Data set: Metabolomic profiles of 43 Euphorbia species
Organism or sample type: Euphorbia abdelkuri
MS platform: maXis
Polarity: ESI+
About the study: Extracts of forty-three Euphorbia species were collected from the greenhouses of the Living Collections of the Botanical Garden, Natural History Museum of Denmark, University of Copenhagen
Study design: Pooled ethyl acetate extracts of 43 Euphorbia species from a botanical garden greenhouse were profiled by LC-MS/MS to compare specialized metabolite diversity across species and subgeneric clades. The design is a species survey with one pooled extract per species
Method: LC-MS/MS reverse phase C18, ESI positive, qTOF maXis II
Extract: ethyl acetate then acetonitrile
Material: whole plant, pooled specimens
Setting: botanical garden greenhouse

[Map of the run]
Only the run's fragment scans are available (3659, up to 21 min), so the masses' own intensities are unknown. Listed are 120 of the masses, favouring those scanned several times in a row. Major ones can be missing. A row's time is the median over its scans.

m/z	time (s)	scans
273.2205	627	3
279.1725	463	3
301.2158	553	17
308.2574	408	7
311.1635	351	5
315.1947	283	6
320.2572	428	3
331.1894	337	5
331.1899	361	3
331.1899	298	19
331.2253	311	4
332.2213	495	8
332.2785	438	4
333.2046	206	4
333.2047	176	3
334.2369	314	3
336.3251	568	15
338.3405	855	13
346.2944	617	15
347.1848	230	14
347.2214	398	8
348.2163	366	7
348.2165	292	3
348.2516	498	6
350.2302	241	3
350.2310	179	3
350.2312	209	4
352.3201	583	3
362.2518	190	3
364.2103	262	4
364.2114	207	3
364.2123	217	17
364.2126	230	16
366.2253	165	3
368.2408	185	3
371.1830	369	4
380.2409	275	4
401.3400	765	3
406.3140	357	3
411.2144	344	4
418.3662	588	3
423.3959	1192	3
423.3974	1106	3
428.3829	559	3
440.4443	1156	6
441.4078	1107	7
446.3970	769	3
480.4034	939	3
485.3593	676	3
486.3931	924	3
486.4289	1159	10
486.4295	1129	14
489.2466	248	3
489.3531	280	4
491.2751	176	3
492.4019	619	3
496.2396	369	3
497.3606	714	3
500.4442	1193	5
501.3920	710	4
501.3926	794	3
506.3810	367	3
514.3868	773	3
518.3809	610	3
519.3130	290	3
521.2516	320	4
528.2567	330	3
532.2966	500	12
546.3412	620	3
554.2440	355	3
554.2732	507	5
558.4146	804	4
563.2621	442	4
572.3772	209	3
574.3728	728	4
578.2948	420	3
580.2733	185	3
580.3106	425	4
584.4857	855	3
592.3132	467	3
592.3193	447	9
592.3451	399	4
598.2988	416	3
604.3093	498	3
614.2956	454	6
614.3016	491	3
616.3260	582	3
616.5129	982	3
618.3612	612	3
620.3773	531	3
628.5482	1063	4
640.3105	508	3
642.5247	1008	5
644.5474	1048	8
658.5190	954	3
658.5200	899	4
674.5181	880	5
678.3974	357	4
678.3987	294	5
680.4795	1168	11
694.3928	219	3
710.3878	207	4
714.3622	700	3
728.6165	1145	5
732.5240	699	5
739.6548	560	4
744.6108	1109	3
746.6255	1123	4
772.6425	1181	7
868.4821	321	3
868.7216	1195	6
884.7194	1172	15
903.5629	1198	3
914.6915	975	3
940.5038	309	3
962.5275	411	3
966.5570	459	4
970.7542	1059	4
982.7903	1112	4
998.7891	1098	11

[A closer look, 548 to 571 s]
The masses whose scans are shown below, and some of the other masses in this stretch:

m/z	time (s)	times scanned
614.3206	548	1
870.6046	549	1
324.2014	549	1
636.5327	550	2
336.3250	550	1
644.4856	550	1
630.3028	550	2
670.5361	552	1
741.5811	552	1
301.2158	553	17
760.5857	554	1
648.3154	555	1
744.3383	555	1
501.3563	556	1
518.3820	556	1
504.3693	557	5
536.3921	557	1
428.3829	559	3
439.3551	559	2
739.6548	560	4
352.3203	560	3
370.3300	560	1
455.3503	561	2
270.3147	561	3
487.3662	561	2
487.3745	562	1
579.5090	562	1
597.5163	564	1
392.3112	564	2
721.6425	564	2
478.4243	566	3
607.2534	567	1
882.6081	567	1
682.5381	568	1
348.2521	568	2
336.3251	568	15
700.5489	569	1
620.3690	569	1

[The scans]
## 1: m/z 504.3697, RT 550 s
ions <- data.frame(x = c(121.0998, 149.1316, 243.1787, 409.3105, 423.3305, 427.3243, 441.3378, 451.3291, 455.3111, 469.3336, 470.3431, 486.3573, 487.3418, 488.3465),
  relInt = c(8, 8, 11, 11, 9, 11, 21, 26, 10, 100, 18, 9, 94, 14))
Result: Mass differences fit NH3 to 487.3418, H2O + NH3 to 469.3336.

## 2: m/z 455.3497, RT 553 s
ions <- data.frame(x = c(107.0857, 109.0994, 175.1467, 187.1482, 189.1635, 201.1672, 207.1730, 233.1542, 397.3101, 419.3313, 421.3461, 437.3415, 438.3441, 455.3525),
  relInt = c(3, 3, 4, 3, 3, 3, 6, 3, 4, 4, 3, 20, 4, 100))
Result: No annotation.

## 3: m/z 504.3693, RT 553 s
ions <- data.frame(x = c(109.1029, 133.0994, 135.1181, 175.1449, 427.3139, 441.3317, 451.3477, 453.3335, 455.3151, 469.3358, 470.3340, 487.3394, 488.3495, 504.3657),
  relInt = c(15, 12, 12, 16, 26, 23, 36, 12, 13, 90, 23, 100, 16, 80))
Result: No confident match or formula.

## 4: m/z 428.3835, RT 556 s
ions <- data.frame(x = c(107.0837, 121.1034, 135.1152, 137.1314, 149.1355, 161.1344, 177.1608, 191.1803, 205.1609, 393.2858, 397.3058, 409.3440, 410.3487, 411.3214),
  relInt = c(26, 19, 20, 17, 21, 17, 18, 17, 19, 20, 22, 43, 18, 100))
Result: Fragments with one fitting formula: 137.1314 C10H17+, 135.1152 C10H15+.

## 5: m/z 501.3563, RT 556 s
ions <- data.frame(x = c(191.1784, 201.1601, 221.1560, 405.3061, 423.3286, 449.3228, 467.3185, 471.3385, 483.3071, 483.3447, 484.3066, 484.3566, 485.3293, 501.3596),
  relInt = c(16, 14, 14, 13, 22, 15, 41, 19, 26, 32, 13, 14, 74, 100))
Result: Mass differences fit H2O to 483.3447.

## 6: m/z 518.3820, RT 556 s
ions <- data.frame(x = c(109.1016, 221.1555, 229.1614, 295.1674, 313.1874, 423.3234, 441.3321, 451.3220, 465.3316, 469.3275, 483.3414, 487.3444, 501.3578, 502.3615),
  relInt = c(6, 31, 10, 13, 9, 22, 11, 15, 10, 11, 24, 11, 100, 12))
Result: Tentative composition C31H52NO5+.

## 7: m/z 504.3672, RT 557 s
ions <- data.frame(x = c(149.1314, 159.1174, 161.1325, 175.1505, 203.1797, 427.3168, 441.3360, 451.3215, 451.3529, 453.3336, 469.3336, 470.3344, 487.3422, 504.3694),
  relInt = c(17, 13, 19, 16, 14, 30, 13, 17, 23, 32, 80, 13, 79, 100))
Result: Not annotated.

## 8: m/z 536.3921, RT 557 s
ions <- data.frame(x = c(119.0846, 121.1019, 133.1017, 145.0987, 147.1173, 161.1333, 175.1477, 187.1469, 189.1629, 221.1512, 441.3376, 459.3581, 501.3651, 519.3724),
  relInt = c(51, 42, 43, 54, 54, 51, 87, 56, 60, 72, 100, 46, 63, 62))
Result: Tentative composition C31H54NO6+.

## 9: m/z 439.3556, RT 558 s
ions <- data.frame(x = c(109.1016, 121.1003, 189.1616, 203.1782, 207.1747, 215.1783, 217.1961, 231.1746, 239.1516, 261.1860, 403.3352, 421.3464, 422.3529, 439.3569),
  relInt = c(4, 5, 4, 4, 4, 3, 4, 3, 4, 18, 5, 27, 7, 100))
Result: Mass differences fit 2 H2O to 403.3352.

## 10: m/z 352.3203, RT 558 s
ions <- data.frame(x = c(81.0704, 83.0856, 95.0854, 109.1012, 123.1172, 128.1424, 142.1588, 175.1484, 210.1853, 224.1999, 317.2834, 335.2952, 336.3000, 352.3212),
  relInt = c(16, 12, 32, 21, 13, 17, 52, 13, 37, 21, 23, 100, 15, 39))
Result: The ion is C22H42NO2+. A better scan would help confirm this.

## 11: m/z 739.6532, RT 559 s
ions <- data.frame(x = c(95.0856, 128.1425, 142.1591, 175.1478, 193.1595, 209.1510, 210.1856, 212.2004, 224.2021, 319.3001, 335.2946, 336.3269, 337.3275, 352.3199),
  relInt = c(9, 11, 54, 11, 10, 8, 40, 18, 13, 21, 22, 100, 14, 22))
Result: Fragments with one fitting formula: 128.1425 C8H18N+, 95.0856 C7H11+.

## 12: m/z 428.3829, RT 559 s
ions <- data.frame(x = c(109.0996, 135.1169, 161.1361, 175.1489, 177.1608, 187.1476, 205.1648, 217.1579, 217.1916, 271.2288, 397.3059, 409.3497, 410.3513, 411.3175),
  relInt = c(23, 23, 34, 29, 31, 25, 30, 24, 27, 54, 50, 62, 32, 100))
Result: Unknown.

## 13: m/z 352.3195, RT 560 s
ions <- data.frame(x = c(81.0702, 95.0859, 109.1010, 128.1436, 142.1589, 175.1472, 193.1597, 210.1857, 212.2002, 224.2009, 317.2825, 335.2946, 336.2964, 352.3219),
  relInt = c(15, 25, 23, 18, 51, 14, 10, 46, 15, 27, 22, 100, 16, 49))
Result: The ion is C22H42NO2+. A better scan would help confirm this.

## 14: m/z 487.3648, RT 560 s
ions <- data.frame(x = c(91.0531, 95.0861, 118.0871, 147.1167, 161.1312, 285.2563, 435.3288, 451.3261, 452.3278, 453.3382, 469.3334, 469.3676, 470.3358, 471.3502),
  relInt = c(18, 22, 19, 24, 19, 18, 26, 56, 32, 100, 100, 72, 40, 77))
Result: Mass differences fit H2O + NH3 to 452.3278. Fragments with one fitting formula: 161.1312 C12H17+, 91.0531 C7H7+. Possible markers: 91.0531 (benzyl or tropylium).

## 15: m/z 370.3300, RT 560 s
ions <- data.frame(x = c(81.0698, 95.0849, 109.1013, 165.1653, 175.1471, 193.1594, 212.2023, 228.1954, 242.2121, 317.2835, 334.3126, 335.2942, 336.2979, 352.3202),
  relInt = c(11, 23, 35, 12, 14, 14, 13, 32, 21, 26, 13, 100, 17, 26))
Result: Tentative composition C22H44NO3+. Another ion of the same compound would help confirm this.

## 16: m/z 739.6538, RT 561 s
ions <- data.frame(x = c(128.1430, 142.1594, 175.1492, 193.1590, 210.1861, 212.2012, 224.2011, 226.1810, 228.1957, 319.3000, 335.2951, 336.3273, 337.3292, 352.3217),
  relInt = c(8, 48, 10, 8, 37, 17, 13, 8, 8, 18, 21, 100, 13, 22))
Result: Fragments with one fitting formula: 128.1430 C8H18N+.

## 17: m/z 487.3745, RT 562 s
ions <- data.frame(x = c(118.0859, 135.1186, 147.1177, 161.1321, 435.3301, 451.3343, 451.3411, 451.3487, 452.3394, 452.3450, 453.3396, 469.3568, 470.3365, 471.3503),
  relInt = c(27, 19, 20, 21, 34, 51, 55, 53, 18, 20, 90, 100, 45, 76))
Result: Tentative composition C31H51O4+.

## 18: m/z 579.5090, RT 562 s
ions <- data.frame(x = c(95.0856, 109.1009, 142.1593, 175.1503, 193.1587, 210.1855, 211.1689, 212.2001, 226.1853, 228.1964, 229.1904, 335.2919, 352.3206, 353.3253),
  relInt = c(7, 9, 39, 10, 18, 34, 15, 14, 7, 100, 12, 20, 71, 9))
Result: Fragments with one fitting formula: 109.1009 C8H13+, 95.0856 C7H11+.

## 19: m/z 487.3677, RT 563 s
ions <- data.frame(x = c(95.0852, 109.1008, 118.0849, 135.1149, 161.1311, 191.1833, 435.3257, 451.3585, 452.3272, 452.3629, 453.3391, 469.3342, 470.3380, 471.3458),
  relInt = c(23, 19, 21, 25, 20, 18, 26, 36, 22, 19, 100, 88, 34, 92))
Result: Tentative composition C28H52N2NaOS+. Estimated probability 0.59.
Peak formulas, by exact mass: 95.0852 C7H11+; 109.1008 C8H13+; 161.1311 C12H17+; 471.3458 C28H50NNaOS+•

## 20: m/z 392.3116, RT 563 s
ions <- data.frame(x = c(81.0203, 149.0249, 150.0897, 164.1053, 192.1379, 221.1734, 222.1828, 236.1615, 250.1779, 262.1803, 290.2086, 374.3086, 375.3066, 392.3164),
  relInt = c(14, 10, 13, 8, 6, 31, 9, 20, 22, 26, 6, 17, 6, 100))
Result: No confident match or formula.

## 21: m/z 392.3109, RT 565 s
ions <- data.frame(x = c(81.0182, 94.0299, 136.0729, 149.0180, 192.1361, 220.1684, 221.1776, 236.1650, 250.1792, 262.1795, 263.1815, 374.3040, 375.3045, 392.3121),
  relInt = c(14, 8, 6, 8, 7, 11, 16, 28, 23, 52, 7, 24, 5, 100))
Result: The ion is C22H43NNaO3+. Another ion of the same compound would help confirm this.

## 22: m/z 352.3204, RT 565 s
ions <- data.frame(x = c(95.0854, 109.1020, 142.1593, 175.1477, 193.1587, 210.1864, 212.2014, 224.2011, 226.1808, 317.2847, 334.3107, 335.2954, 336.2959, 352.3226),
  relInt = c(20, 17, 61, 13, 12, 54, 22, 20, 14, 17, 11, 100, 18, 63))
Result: Fragments with one fitting formula: 95.0854 C7H11+.

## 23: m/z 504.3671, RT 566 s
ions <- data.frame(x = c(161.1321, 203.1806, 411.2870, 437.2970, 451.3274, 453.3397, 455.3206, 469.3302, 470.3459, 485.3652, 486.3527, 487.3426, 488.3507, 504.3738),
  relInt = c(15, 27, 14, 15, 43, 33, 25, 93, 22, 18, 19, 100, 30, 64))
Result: Candidate ion formulas, none certain: C27H54NO5S+, score 0.10. Mass differences fit H2O + NH3 to 469.3302. Fragments with one fitting formula: 161.1321 C12H17+.

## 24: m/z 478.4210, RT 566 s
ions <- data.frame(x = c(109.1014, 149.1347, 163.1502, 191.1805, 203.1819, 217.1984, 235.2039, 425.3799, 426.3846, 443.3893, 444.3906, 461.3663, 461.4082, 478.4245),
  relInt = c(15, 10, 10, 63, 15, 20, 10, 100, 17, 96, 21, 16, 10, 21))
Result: Not annotated.

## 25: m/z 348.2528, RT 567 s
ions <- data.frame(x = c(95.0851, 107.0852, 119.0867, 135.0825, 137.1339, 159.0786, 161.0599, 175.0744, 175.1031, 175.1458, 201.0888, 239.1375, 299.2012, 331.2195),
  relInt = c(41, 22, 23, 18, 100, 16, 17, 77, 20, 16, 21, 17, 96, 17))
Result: The ion is C21H34NO3+. A better scan would help confirm this.

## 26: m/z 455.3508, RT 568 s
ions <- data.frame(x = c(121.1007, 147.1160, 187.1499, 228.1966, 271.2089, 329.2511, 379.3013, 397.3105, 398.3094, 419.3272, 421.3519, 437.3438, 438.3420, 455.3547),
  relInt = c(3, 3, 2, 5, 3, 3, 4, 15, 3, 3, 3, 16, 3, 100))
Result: Fragments with one fitting formula: 147.1160 C11H15+.

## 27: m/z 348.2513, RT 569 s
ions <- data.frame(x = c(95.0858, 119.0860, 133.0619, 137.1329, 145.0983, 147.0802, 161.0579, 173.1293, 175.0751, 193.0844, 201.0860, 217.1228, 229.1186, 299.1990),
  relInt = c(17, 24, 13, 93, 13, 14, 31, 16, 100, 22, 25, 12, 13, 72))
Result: C21H34NO3+; most likely C21H30O3 as [M+NH4]+. No structure assigned. Estimated probability 0.99.
Peak formulas, by exact mass: 95.0858 C7H11+; 147.0802 C10H11O+; 161.0579 C10H9O2+; 175.0751 C11H11O2+; 193.0844 C11H13O3+; 299.1990 C20H27O2+

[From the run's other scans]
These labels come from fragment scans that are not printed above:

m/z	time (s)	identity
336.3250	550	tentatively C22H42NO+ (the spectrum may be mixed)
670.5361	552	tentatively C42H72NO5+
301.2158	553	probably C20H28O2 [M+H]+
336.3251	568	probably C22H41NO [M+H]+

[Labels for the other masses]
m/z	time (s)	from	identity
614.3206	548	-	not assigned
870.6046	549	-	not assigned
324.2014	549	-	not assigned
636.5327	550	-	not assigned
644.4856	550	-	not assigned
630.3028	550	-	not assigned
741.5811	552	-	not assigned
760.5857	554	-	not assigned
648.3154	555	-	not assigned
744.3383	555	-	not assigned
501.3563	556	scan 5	not assigned
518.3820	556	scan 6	tentatively C31H52NO5+
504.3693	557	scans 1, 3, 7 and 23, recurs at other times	not assigned (perhaps background, or a peak's tail)
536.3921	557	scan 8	tentatively C31H54NO6+
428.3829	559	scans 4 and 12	not assigned
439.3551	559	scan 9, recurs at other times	not assigned (perhaps background, or a peak's tail)
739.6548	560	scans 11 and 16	not assigned
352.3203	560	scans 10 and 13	probably C22H42NO2+
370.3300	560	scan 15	tentatively C22H44NO3+
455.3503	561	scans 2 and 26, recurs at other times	not assigned (perhaps background, or a peak's tail)
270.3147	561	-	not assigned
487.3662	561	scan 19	tentatively C28H52N2NaOS+
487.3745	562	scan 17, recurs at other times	tentatively C31H51O4+ (perhaps background, or a peak's tail)
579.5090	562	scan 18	not assigned
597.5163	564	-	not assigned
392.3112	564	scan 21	probably C22H43NNaO3+
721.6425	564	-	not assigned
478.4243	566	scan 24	not assigned
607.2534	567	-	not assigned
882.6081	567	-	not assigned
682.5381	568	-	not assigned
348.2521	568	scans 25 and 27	probably C21H30O3 [M+NH4]+
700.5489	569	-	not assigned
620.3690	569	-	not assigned